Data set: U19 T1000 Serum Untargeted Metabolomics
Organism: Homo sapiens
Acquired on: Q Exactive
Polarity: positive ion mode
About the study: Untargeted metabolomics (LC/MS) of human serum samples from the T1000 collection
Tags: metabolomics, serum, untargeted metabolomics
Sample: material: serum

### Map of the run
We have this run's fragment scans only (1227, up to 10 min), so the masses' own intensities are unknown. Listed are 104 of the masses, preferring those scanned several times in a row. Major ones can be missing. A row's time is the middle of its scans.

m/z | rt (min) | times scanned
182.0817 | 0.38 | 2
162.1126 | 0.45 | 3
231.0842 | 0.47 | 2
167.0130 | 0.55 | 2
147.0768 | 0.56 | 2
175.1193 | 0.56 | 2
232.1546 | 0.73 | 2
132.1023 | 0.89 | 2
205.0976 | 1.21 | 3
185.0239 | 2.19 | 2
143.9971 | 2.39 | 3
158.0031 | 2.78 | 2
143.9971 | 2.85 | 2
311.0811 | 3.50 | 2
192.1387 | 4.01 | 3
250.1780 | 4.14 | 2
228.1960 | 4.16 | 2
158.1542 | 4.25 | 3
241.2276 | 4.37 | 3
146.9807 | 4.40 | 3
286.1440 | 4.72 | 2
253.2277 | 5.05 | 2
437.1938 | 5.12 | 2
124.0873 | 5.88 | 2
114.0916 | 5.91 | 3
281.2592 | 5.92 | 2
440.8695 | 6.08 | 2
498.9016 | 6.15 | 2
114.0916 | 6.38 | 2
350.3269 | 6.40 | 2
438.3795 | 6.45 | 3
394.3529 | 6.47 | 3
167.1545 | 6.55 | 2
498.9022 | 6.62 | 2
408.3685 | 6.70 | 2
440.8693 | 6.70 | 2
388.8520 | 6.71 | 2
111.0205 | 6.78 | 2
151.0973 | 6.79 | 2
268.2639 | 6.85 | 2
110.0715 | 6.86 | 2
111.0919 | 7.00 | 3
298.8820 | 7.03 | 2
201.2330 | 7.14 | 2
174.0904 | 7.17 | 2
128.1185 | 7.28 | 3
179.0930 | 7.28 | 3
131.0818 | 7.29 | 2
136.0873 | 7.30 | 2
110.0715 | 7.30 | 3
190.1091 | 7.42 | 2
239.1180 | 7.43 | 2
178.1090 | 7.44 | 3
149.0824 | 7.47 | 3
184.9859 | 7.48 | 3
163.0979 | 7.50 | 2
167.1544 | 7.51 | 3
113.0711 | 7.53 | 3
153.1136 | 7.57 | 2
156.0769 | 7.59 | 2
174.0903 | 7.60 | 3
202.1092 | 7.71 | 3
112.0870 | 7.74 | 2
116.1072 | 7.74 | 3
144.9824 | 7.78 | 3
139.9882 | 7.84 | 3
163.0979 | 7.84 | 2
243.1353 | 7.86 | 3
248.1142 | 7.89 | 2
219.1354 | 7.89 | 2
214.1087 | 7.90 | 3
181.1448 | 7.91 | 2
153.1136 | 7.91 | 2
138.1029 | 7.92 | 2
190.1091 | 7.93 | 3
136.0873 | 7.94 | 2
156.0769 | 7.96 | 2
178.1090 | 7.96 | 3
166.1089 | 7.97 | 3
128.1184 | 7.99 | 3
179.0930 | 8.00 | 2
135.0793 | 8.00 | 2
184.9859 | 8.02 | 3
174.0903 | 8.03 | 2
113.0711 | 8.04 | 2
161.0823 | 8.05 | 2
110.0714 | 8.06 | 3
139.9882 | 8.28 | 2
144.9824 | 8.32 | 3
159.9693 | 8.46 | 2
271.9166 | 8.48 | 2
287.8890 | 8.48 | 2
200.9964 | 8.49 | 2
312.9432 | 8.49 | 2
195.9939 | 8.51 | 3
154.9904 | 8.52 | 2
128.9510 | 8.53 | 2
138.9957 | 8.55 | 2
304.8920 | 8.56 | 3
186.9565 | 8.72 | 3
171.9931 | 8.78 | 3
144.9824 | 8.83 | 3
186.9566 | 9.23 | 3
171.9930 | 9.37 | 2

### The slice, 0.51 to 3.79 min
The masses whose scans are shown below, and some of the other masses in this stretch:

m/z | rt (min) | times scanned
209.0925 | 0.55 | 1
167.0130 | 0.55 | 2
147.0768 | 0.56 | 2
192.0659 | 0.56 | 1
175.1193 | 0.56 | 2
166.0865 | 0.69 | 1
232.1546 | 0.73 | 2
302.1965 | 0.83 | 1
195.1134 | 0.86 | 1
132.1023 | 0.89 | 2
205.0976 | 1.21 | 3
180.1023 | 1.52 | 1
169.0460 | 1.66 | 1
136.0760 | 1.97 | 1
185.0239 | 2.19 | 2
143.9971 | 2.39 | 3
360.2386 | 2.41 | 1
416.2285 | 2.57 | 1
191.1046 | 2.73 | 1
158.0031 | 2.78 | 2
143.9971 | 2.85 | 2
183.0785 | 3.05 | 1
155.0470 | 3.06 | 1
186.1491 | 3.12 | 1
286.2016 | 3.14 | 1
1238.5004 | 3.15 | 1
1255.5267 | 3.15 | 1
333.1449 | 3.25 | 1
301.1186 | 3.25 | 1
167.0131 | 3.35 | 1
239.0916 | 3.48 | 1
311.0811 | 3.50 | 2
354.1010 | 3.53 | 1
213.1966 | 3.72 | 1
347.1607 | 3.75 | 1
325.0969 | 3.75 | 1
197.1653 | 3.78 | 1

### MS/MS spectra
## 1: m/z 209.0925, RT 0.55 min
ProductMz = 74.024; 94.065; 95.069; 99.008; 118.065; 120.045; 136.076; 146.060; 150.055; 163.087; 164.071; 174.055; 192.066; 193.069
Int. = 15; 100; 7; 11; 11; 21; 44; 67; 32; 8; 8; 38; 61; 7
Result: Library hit: Kynurenine; C10H12N2O3; [M+H]+; Nc1ccccc1C(=O)CC(N)C(=O)O. Class: Organic oxygen compounds / Organooxygen compounds.
Peak assignments:
74.024 = C2H4NO2+
94.065 = C6H8N+
99.008 = C4H3O3+
118.065 = C8H8N+
120.045 = C7H6NO+
136.076 = C8H10NO+
146.060 = C9H8NO+
150.055 = C8H8NO2+
163.087 = C9H11N2O+
164.071 = C9H10NO2+
174.055 = C10H8NO2+
192.066 = C10H10NO3+

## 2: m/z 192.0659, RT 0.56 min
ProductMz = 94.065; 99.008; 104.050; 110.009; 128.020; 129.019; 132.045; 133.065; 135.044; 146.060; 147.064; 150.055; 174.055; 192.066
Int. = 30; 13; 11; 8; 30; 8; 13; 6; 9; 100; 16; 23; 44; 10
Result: Elutes with scan 1, and the two masses fit one molecule, C10H12N2O3, as [M+H]+ there and [M+H-NH3]+ here. That would make the ion C10H10NO3+.
Peak assignments:
94.065 = C6H8N+
99.008 = C4H3O3+
104.050 = C7H6N+
132.045 = C8H6NO+
133.065 = C9H9O+
135.044 = C8H7O2+
146.060 = C9H8NO+
150.055 = C8H8NO2+
174.055 = C10H8NO2+
192.066 = precursor

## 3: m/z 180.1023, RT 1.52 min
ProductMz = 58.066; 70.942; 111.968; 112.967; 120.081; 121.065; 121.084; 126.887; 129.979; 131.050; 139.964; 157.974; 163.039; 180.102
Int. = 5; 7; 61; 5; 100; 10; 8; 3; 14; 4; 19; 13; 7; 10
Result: C10H13NO2, seen as [M+H]+; assigned to Methyl l-phenylalaninate, COC(=O)C(N)Cc1ccccc1. (p = 0.99). Likely class: Carboxylic acids and derivatives.
Possible structures for C10H13NO2 [M+H]+ (probability):
Methyl l-phenylalaninate, COC(=O)C(N)Cc1ccccc1 99%
not listed 1%
Peak assignments:
58.066 = C3H8N+
120.081 = C8H10N+ phenylalanine immonium
121.065 = C8H9O+
180.102 = precursor

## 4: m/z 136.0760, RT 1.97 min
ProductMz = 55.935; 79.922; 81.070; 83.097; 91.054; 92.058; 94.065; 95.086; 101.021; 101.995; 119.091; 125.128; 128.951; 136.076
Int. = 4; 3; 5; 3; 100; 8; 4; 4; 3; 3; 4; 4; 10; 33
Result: Ion formula C8H10NO+; adduct and structure open. (p = 0.99). Likely class: Benzene and substituted derivatives.
Peak assignments:
81.070 = C6H9+
91.054 = C7H7+
136.076 = precursor

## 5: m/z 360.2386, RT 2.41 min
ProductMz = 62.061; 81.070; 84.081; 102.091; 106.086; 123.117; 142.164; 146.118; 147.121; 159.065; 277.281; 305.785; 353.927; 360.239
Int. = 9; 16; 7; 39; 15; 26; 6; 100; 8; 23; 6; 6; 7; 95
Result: Likely formula C18H33NO6 ([M+H]+, ion C18H34NO6+). (p = 0.96).
Possible structures for C18H33NO6 [M+H]+ (probability):
COC(=O)CCC(=O)OC1CC(C)(C)N(OCC(C)(C)O)C(C)(C)C1 4%
CC(C)(O)CON1C(C)(C)CC(OC(=O)CCCC(=O)O)CC1(C)C 3%
CC1(C)CC(O)CC(C)(C)N1CCOCCOC(=O)CCCC(=O)O (in silico) 3%
not listed 90%
Peak assignments:
62.061 = C2H8NO+
81.070 = C6H9+
84.081 = C5H10N+
102.091 = C5H12NO+
106.086 = C4H12NO2+
123.117 = C9H15+
146.118 = C7H16NO2+
159.065 = C7H11O4+
360.239 = precursor

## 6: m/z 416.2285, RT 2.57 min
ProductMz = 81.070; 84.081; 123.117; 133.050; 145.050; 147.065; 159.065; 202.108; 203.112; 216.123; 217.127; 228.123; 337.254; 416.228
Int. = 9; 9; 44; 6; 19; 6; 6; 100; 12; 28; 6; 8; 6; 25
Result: Likely formula C20H33NO8 ([M+H]+, ion C20H34NO8+). (p = 0.91).
Possible structures for C20H33NO8 [M+H]+ (probability):
COC(=O)CCC(=O)OC1CC(C)(C)N(CCOC(=O)CCC(=O)O)C(C)(C)C1 (in silico) 21%
not listed 79%
Peak assignments:
81.070 = C6H9+
84.081 = C5H10N+
123.117 = C9H15+
133.050 = C5H9O4+
145.050 = C6H9O4+
147.065 = C6H11O4+
159.065 = C7H11O4+
202.108 = C9H16NO4+
216.123 = C10H18NO4+
228.123 = C11H18NO4+
416.228 = precursor

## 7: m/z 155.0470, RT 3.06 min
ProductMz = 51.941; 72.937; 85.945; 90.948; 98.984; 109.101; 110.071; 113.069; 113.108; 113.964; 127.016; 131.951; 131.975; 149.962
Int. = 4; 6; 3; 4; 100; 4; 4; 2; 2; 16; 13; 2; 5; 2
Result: Ion formula C4H12O4P+; adduct and structure open. (p = 1.00). Likely class: Organic phosphoric acids and derivatives. Possibly formed in the source.
Peak assignments:
98.984 = H4O4P+
127.016 = C2H8O4P+

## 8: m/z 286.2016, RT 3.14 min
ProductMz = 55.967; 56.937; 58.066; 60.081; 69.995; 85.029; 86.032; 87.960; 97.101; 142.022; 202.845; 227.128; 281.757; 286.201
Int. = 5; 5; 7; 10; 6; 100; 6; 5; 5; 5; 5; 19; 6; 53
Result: CAR 8:1, C15H27NO4, [M+H]+; acylcarnitine by its class-specific fragments.
Peak assignments:
58.066 = C3H8N+
60.081 = C3H10N+
85.029 = C4H5O2+
97.101 = C7H13+
227.128 = C12H19O4+
286.201 = precursor

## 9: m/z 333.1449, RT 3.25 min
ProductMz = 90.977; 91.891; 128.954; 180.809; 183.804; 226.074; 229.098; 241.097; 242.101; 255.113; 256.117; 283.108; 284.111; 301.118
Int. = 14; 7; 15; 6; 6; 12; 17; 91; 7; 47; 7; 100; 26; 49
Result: Likely formula C17H20N2O5 ([M+H]+, ion C17H21N2O5+). (p = 0.94).
Peak assignments:
226.074 = C13H10N2O2+•
229.098 = C13H13N2O2+
241.097 = C14H13N2O2+
255.113 = C15H15N2O2+
283.108 = C16H15N2O3+
301.118 = C16H17N2O4+

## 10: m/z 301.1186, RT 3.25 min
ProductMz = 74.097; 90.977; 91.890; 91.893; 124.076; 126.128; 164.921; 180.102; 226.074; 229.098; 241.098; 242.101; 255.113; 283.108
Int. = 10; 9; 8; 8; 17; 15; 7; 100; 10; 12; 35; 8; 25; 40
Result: Ion formula C16H17N2O4+; adduct and structure open. (p = 0.97).
Peak assignments:
124.076 = C7H10NO+
180.102 = C10H14NO2+
229.098 = C13H13N2O2+
241.098 = C14H13N2O2+
255.113 = C15H15N2O2+
283.108 = C16H15N2O3+

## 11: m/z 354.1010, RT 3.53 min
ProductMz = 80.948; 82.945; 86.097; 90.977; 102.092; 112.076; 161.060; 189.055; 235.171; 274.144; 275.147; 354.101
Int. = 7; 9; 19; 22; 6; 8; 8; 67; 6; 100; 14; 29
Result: Likely formula C16H19NO6S ([M+H]+, ion C16H20NO6S+). (p = 0.98).
Possible structures for C16H19NO6S [M+H]+ (probability):
O=C(C=CC=Cc1ccc(O)c(OS(=O)(=O)O)c1)N1CCCCC1 (in silico) 11%
O=C(C=CC=Cc1ccc(OS(=O)(=O)O)c(O)c1)N1CCCCC1 (in silico) 9%
not listed 80%
Peak assignments:
86.097 = C5H12N+
102.092 = C5H12NO+
112.076 = C6H10NO+
161.060 = C10H9O2+
189.055 = C11H9O3+
274.144 = C16H20NO3+
354.101 = precursor

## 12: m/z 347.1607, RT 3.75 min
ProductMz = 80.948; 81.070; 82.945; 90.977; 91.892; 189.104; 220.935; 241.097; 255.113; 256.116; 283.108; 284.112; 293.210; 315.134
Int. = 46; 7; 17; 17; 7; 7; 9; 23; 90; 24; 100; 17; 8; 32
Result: Likely formula C18H22N2O5 ([M+H]+, ion C18H23N2O5+). (p = 0.98).
Peak assignments:
81.070 = C6H9+
241.097 = C14H13N2O2+
255.113 = C15H15N2O2+
283.108 = C16H15N2O3+
315.134 = C17H19N2O4+

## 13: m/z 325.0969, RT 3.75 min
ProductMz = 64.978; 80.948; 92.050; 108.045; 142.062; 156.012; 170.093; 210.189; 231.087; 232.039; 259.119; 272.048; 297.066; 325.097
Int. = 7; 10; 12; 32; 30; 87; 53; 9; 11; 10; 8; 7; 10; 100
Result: Likely formula C13H16N4O4S ([M+H]+, ion C13H17N4O4S+). (p = 0.98). Likely class: Benzene and substituted derivatives.
Possible structures for C13H16N4O4S [M+H]+ (probability):
CCOc1nc(NS(=O)(=O)c2ccc(N)cc2)cc(OC)n1 (in silico) 9%
CCOc1cc(NS(=O)(=O)c2ccc(N)cc2)nc(OC)n1 (in silico) 5%
CCOc1cc(OC)nc(NS(=O)(=O)c2ccc(N)cc2)n1 (in silico) 3%
not listed 83%
Peak assignments:
92.050 = C6H6N+
108.045 = C6H6NO+
142.062 = C5H8N3O2+
156.012 = C6H6NO2S+
170.093 = C7H12N3O2+
231.087 = C11H11N4O2+
232.039 = C7H10N3O4S+
259.119 = C13H15N4O2+
297.066 = C11H13N4O4S+
325.097 = precursor

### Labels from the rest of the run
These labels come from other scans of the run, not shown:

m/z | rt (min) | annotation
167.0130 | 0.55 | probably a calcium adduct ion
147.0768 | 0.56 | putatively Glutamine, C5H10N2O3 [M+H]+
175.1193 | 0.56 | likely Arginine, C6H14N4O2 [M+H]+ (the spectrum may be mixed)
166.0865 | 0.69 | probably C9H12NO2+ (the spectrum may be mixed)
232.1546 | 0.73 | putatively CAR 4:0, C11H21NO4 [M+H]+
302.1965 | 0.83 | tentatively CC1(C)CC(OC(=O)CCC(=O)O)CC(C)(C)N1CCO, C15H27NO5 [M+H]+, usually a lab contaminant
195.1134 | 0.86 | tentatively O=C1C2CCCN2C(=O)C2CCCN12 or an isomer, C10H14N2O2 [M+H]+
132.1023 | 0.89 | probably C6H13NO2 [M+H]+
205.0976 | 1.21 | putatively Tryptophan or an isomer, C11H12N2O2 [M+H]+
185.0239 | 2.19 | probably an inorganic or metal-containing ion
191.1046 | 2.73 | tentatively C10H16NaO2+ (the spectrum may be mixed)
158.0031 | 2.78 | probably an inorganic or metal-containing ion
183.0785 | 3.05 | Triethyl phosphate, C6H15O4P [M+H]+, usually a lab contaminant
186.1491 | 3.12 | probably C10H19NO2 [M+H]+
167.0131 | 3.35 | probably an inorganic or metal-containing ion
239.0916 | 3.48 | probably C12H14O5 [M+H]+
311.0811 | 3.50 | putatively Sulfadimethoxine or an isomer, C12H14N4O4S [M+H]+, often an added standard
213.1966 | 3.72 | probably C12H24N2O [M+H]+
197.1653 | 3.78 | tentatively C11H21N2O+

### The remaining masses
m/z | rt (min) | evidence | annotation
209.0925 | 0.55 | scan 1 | putatively Kynurenine, C10H12N2O3 [M+H]+
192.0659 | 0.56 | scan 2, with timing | probably [M+H-NH3]+ of the molecule that gives 209.0925 (putatively Kynurenine)
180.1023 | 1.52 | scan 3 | Methyl l-phenylalaninate, C10H13NO2 [M+H]+
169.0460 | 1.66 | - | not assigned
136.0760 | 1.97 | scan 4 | C8H10NO+
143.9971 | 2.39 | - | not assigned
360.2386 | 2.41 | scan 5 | probably C18H33NO6 [M+H]+
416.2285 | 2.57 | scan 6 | probably C20H33NO8 [M+H]+
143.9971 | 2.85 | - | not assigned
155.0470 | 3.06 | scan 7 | C4H12O4P+
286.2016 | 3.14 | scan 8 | CAR 8:1, C15H27NO4 [M+H]+
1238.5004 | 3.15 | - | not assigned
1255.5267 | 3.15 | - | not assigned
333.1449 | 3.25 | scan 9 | probably C17H20N2O5 [M+H]+
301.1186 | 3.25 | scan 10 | C16H17N2O4+
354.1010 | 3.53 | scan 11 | probably C16H19NO6S [M+H]+
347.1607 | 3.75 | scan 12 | probably C18H22N2O5 [M+H]+
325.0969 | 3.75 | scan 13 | probably C13H16N4O4S [M+H]+

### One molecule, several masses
- At 0.55 min, 2 masses probably come from one molecule, putatively Kynurenine (C10H12N2O3): 209.0925 [M+H]+ and 192.0659 [M+H-NH3]+.